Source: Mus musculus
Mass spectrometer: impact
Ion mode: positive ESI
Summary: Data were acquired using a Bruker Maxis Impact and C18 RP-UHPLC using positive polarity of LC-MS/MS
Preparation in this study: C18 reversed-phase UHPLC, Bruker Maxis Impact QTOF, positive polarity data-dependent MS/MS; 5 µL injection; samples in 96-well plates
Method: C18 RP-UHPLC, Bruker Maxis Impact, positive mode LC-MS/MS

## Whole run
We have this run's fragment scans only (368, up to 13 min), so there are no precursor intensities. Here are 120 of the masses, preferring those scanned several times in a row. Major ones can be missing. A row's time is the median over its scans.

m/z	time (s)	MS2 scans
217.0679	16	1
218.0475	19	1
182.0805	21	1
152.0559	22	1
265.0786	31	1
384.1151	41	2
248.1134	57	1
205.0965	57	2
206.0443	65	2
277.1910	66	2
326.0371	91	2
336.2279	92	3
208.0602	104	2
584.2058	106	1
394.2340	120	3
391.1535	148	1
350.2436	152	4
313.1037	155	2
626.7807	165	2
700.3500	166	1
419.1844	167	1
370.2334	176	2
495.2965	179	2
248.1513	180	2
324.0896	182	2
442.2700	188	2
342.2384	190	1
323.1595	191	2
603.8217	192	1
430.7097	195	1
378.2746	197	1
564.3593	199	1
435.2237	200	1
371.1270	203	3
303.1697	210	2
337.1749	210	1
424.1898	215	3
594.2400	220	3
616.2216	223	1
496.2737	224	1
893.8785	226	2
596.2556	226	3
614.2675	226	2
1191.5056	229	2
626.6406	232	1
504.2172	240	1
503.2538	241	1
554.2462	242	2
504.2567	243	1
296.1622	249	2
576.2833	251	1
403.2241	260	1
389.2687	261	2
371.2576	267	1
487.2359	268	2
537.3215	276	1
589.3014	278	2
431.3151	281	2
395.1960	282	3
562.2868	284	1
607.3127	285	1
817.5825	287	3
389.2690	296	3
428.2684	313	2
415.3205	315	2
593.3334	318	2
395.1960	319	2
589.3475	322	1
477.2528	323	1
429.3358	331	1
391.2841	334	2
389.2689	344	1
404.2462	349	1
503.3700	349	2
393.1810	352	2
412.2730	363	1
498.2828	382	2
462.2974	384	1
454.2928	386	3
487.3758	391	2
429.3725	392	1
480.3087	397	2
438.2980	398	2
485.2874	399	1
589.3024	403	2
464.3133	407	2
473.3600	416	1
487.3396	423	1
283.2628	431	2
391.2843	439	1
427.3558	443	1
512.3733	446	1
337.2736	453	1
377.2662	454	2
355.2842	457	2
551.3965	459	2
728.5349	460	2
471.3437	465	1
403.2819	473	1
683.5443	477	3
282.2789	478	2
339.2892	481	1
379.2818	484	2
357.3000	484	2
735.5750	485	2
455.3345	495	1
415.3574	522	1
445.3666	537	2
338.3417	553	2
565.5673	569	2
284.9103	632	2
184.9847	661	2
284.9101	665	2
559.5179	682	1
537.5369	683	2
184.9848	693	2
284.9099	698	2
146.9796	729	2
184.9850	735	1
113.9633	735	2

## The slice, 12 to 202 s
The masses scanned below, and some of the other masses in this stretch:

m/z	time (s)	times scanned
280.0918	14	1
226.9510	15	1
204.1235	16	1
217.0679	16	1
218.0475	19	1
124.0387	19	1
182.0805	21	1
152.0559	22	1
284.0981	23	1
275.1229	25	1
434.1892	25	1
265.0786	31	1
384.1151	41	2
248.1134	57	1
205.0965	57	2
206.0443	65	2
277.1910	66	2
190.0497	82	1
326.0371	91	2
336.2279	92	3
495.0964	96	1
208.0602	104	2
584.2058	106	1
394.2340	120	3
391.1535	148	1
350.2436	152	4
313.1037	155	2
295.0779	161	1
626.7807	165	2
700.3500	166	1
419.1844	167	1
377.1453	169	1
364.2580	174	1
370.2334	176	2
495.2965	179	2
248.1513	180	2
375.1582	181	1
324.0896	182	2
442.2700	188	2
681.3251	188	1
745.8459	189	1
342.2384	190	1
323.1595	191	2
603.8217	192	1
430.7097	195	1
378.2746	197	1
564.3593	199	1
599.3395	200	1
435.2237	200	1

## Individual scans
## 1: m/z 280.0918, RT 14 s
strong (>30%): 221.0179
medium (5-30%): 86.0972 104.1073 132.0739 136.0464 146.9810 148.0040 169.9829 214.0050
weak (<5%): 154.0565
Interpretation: Likely Glycero-3-phosphocholine, C[N+](C)(C)CCOP(=O)([O-])OCC(O)CO (C8H20NO6P, [M+Na]+). Class: Glycerophospholipids.
Chance of each structure for C8H20NO6P [M+Na]+:
0.89 Glycero-3-phosphocholine, C[N+](C)(C)CCOP(=O)([O-])OCC(O)CO
0.11 other
Assigned peaks:
104.1073: C5H14NO+ choline
146.9810: C2H5NaO4P+
221.0179: C5H11NaO6P+ from *CCOP(=O)([O-])OCC(O)CO

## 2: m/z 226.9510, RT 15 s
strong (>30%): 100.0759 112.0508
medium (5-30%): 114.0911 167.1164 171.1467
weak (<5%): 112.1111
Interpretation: No annotation.

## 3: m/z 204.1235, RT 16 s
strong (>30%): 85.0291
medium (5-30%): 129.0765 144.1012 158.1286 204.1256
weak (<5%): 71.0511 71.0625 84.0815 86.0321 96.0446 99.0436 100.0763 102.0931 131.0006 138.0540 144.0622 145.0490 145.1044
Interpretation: Ion formula probably C9H18NO4+. This scan alone may not settle the call.
Assigned peaks:
84.0815: C5H10N+
85.0291: C4H5O2+
138.0540: C7H8NO2+
144.1012: C7H14NO2+
145.0490: C6H9O4+

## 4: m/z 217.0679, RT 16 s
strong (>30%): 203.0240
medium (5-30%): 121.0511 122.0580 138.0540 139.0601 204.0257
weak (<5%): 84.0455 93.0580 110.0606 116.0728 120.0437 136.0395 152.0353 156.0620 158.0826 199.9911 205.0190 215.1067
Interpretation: Ion formula probably C7H14NaO6+. This spectrum alone may not be enough to confirm it. Much of the strong signal is not assigned to this ion.

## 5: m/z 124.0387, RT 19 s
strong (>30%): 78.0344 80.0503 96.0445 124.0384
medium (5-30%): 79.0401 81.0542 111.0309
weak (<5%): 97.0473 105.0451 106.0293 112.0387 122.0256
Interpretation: Likely nicotinic acid, O=C(O)c1cccnc1 (C6H5NO2, [M+H]+). Class: Pyridines and derivatives. This scan alone may not settle the call.
Chance of each structure for C6H5NO2 [M+H]+:
0.76 nicotinic acid, O=C(O)c1cccnc1
0.03 1,4-dihydrofuro[3,4-b]pyrrol-6-one, O=C1OCc2cc[nH]c21
0.21 other
Assigned peaks:
78.0344: C5H4N+
80.0503: C5H6N+
96.0445: C5H6NO+
106.0293: C6H4NO+
111.0309: C5H5NO2+•
124.0384: C6H6NO2+ precursor

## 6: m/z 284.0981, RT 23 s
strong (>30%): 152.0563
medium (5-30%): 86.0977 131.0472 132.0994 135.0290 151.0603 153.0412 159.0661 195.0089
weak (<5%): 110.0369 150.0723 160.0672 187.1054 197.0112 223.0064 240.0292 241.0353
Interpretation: Ion C10H14N5O5+, likely [M+H]+ of C10H13N5O5; structure open. Class: Purine nucleosides.
Chance of each structure for C10H13N5O5 [M+H]+:
0.34 Guanosine, Nc1nc2c(ncn2C2OC(CO)C(O)C2O)c(=O)[nH]1
0.07 Crotonoside, Nc1nc(O)nc2c1ncn2C1OC(CO)C(O)C1O
0.59 other
Assigned peaks:
152.0563: C5H6N5O+
159.0661: C8H7N4+

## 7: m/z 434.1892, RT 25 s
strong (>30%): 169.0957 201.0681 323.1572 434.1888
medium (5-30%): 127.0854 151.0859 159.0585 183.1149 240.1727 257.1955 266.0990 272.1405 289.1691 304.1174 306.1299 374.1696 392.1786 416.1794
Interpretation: Ion C17H32N5O4S2+, likely [M+H]+ of C17H31N5O4S2; structure open.
Assigned peaks:
127.0854: C6H11N2O+
151.0859: C8H11N2O+
159.0585: C6H11N2OS+
201.0681: C8H13N2O2S+
257.1955: C12H25N4O2+
266.0990: C9H20N3O2S2+
289.1691: C12H25N4O2S+
306.1299: C12H24N3O2S2+
434.1888: C17H32N5O4S2+ precursor

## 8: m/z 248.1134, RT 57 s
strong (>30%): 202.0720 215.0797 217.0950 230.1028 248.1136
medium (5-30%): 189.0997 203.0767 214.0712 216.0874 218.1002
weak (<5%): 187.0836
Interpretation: Ion C11H14N5O2+, likely [M+H]+ of C11H13N5O2; structure open.
Chance of each structure for C11H13N5O2 [M+H]+:
0.17 CC(CO)c1cn2c3nc[nH]c3c(=O)n(C)c2n1 (in silico)
0.83 other
Assigned peaks:
189.0997: C9H11N5+•
202.0720: C9H8N5O+
214.0712: C10H8N5O+
215.0797: C10H9N5O+•
216.0874: C10H10N5O+
217.0950: C10H11N5O+•
230.1028: C11H12N5O+
248.1136: C11H14N5O2+ precursor

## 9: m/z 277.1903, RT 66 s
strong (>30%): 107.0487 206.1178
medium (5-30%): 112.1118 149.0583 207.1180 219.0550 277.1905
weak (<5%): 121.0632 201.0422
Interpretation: Ion C16H25N2O2+, likely [M+H]+ of C16H24N2O2; structure open.
Chance of each structure for C16H24N2O2 [M+H]+:
0.21 O=C(CCc1ccc(O)cc1)NCCCN1CCCC1 (in silico)
0.79 other
Assigned peaks:
107.0487: C7H7O+
112.1118: C7H14N+
149.0583: C9H9O2+
206.1178: C12H16NO2+
277.1905: C16H25N2O2+ precursor

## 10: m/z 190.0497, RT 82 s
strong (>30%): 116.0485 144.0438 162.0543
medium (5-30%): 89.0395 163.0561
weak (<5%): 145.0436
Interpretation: [M+H]+ of C10H7NO3; best candidate, uncertain: Kynurenic acid, O=C(O)c1cc(=O)c2ccccc2[nH]1. Class: Quinolines and derivatives.
Chance of each structure for C10H7NO3 [M+H]+:
0.59 Kynurenic acid, O=C(O)c1cc(=O)c2ccccc2[nH]1
0.05 8-hydroxy-2-quinolinecarboxylic acid, O=C(O)c1ccc2cccc(O)c2n1
0.36 other
Assigned peaks:
116.0485: C8H6N+
144.0438: C9H6NO+
162.0543: C9H8NO2+

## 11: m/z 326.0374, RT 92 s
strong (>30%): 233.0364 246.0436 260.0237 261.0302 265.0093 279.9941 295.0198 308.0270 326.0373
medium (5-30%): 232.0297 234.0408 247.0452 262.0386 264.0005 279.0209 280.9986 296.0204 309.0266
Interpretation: Likely Urothion, CSc1c(C(O)CO)sc2nc3nc(N)[nH]c(=O)c3nc12 (C11H11N5O3S2, [M+H]+).
Chance of each structure for C11H11N5O3S2 [M+H]+:
0.79 Urothion, CSc1c(C(O)CO)sc2nc3nc(N)[nH]c(=O)c3nc12
0.21 other
Assigned peaks:
246.0436: C10H8N5OS+
260.0237: C10H6N5O2S+
261.0302: C10H7N5O2S+•
262.0386: C10H8N5O2S+
264.0005: C9H6N5OS2+ from *c1sc2nc3nc(N)[nH]c(=O)c3nc2c1SC
279.9941: C9H6N5O2S2+
295.0198: C10H9N5O2S2+•
308.0270: C11H10N5O2S2+
326.0373: C11H12N5O3S2+ precursor

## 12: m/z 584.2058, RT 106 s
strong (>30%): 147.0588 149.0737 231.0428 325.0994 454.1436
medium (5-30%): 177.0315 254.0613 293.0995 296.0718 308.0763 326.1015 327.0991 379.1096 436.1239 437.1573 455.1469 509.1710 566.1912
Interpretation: Ion formula probably C21H38N5O10S2+.
Assigned peaks:
147.0588: C5H11N2OS+
149.0737: C5H13N2OS+
327.0991: C14H19N2O5S+
437.1573: C17H29N2O9S+
454.1436: C20H28N3O5S2+
509.1710: C19H33N4O8S2+
566.1912: C21H36N5O9S2+

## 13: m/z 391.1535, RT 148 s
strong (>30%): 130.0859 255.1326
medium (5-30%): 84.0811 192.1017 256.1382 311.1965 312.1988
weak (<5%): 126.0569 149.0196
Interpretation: Losses from the precursor: SO3 to 311.1965. Tentative formulas, best first: C16H27N2O7S+, score 0.64. Top candidate: [M+H]+ of C16H26N2O7S. Assuming C16H27N2O7S+: fragments: 311.1965 C16H27N2O4+, 255.1326 C12H19N2O4+, 192.1017 C11H14NO2+, 149.0196 C3H5N2O5+, 130.0859 C6H12NO2+, 84.0811 C5H10N+.

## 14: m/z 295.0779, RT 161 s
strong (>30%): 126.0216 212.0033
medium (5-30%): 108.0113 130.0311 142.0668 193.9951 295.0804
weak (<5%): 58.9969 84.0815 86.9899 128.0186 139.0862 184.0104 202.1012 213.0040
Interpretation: Ion C10H19N2O4S2+, likely [M+H]+ of C10H18N2O4S2; structure open. Class: Carboxylic acids and derivatives.
Chance of each structure for C10H18N2O4S2 [M+H]+:
0.48 CCC(C)C1=NC(C(=O)NCCS(=O)(=O)O)CS1
0.52 other
Assigned peaks:
86.9899: C3H3OS+
108.0113: C2H6NO2S+
126.0216: C2H8NO3S+
130.0311: C5H8NOS+
212.0033: C5H10NO4S2+
295.0804: C10H19N2O4S2+ precursor

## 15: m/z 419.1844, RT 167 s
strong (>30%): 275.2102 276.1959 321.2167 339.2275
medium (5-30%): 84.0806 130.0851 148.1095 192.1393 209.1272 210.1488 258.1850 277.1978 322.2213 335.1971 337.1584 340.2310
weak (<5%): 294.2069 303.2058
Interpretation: Losses from the precursor: SO3 to 339.2275. Small ions: 84.0806 C5H10N+. Tentative formulas, best first: C18H31N2O7S+, score 0.15.

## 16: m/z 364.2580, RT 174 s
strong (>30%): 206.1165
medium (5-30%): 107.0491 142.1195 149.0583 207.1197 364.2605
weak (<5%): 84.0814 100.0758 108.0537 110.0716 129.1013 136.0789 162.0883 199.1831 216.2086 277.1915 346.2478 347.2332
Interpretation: Ion C20H34N3O3+, likely [M+H]+ of C20H33N3O3; structure open.
Chance of each structure for C20H33N3O3 [M+H]+:
0.17 CCCC(=O)NCCCCNCCCNC(=O)CCc1ccc(O)cc1 (in silico)
0.83 other
Assigned peaks:
107.0491: C7H7O+
206.1165: C12H16NO2+
364.2605: C20H34N3O3+ precursor

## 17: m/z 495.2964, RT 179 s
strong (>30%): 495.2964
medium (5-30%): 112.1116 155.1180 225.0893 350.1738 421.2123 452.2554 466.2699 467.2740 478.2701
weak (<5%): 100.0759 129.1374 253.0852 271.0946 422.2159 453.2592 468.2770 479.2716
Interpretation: Ion C28H39N4O4+, likely [M+H]+ of C28H38N4O4; structure open. Class: Macrolactams.
Chance of each structure for C28H38N4O4 [M+H]+:
0.17 O=C1CC2NCCCNCCCCN(CCCN1)C(=O)CCc1ccc(O)c(c1)Oc1ccc2cc1 (in silico)
0.83 other
Assigned peaks:
100.0759: C5H10NO+
112.1116: C7H14N+
129.1374: C7H17N2+
155.1180: C8H15N2O+
225.0893: C13H11N3O+•
253.0852: C16H13O3+
350.1738: C22H24NO3+
421.2123: C25H29N2O4+
466.2699: C27H36N3O4+
478.2701: C28H36N3O4+
495.2964: C28H39N4O4+ precursor

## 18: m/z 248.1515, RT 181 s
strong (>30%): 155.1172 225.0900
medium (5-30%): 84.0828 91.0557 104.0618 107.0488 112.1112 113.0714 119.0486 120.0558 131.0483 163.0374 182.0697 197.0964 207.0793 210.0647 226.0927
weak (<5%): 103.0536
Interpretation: Small ions: 112.1112 C7H14N+.

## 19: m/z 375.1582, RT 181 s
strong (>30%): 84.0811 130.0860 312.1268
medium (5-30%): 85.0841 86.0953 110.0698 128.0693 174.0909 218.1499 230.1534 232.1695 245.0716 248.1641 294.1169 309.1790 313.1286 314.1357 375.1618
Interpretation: Ion formula probably C16H27N2O6S+. This ion alone may not settle the call.
Assigned peaks:
84.0811: C5H10N+
86.0953: C5H12N+
128.0693: C6H10NO2+
130.0860: C6H12NO2+
174.0909: C11H12NO+
230.1534: C15H20NO+
232.1695: C15H22NO+
248.1641: C15H22NO2+
309.1790: C16H25N2O4+
312.1268: C15H22NO4S+
375.1618: C16H27N2O6S+ precursor

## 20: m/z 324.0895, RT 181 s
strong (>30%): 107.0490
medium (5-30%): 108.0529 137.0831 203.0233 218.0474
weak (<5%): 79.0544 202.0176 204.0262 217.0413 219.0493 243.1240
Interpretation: Ion formula probably C15H18NO5S+.
Assigned peaks:
107.0490: C7H7O+
203.0233: C7H9NO4S+•
218.0474: C8H12NO4S+

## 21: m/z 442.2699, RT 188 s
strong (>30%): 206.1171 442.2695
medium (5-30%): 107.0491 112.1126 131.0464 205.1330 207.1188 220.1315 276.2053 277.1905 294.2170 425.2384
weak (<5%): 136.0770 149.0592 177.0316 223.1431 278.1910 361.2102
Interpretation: Ion C25H36N3O4+, likely [M+H]+ of C25H35N3O4; structure open. Class: Phenols.
Chance of each structure for C25H35N3O4 [M+H]+:
0.11 NCCCCN(CCCNC(=O)CCc1ccc(O)cc1)C(=O)CCc1ccc(O)cc1 (in silico)
0.05 O=C(CCc1ccc(O)cc1)NCCCCNCCCNC(=O)CCc1ccc(O)cc1 (in silico)
0.84 other
Assigned peaks:
107.0491: C7H7O+
112.1126: C7H14N+
149.0592: C9H9O2+
205.1330: C12H17N2O+
206.1171: C12H16NO2+
276.2053: C16H26N3O+
277.1905: C16H25N2O2+
294.2170: C16H28N3O2+
442.2695: C25H36N3O4+ precursor

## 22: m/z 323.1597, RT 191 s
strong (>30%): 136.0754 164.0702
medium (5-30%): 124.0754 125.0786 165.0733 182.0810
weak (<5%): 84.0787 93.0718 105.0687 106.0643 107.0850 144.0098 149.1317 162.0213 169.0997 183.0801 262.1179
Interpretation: Ion formula probably C16H23N2O5+.
Assigned peaks:
124.0754: C7H10NO+
136.0754: C8H10NO+
164.0702: C9H10NO2+
182.0810: C9H12NO3+

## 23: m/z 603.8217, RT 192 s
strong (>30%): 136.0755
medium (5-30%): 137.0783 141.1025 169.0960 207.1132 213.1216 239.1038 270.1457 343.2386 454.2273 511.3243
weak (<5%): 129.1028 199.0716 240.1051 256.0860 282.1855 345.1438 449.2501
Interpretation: Small ions: 141.1025 C7H13N2O+, 136.0755 C8H10NO+. Often a marker: 136.0755 (tyrosine immonium); isomers are possible.

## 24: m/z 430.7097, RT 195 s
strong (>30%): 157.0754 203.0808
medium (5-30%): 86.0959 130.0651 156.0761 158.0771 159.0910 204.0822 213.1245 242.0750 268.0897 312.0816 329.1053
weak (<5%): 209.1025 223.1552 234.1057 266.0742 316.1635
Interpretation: Small ions: 159.0910 C10H11N2+, 157.0754 C10H9N2+, 156.0761 C6H10N3O2+, 130.0651 C9H8N+, 86.0959 C5H12N+. Often a marker: 86.0959 (leucine or isoleucine immonium); isomers are possible.

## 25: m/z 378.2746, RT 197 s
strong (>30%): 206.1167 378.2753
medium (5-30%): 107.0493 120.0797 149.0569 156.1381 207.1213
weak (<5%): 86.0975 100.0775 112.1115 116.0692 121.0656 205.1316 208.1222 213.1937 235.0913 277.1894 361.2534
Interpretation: Ion C21H36N3O3+, likely [M+H]+ of C21H35N3O3; structure open. Class: Phenols.
Chance of each structure for C21H35N3O3 [M+H]+:
0.14 CCCCC(=O)NCCCCNCCCNC(=O)CCc1ccc(O)cc1 (in silico)
0.86 other
Assigned peaks:
107.0493: C7H7O+
120.0797: C8H10N+
156.1381: C9H18NO+
206.1167: C12H16NO2+
378.2753: C21H36N3O3+ precursor

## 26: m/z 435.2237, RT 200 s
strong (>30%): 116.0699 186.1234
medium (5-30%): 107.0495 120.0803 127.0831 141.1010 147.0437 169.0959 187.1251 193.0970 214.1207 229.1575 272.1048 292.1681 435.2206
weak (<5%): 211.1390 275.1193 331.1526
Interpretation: Ion C21H31N4O6+, likely [M+H]+ of C21H30N4O6; structure open. Class: Carboxylic acids and derivatives. This scan alone may not settle the call.
Assigned peaks:
107.0495: C7H7O+
116.0699: C5H10NO2+
120.0803: C8H10N+
141.1010: C7H13N2O+
147.0437: C9H7O2+
169.0959: C8H13N2O2+
186.1234: C8H16N3O2+
193.0970: C10H13N2O2+
211.1390: C6H19N4O4+
214.1207: C12H14N4+•
229.1575: C16H21O+
292.1681: C20H22NO+
331.1526: C19H23O5+
435.2206: C21H31N4O6+ precursor

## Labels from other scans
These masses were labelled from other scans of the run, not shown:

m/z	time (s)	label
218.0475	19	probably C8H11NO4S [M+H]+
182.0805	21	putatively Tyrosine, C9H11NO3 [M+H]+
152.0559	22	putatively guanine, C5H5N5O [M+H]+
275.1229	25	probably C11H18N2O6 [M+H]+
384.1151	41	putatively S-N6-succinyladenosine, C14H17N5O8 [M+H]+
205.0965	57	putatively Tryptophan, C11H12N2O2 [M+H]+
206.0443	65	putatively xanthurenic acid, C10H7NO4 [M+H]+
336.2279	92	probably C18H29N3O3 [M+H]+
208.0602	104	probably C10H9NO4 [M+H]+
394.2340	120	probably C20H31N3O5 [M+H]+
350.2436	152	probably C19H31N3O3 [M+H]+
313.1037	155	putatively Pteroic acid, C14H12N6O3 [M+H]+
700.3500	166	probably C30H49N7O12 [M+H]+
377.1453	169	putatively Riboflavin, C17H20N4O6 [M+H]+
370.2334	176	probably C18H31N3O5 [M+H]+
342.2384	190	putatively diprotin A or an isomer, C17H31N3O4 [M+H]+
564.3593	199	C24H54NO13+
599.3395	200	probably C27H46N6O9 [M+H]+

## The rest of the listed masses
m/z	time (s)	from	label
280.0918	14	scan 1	likely Glycero-3-phosphocholine, C8H20NO6P [M+Na]+
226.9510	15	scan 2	unassigned
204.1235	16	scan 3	tentatively C9H18NO4+
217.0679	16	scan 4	tentatively C7H14NaO6+ (the spectrum may be mixed)
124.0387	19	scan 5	likely nicotinic acid, C6H5NO2 [M+H]+
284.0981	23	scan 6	probably C10H13N5O5 [M+H]+
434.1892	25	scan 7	probably C17H31N5O4S2 [M+H]+
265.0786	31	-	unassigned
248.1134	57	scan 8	probably C11H13N5O2 [M+H]+
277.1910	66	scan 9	probably C16H24N2O2 [M+H]+
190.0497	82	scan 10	tentatively Kynurenic acid, C10H7NO3 [M+H]+
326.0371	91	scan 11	likely Urothion, C11H11N5O3S2 [M+H]+
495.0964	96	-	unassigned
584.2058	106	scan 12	tentatively C21H38N5O10S2+
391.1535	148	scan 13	unassigned
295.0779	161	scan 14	probably C10H18N2O4S2 [M+H]+
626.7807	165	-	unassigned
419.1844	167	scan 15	unassigned
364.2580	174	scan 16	probably C20H33N3O3 [M+H]+
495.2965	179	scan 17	probably C28H38N4O4 [M+H]+
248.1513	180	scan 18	unassigned
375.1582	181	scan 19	tentatively C16H27N2O6S+
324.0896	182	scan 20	tentatively C15H18NO5S+
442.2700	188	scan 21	probably C25H35N3O4 [M+H]+
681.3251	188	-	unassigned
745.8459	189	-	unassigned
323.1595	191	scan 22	tentatively C16H23N2O5+
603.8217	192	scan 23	unassigned
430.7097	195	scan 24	unassigned
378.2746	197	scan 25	probably C21H35N3O3 [M+H]+
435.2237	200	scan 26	probably C21H30N4O6 [M+H]+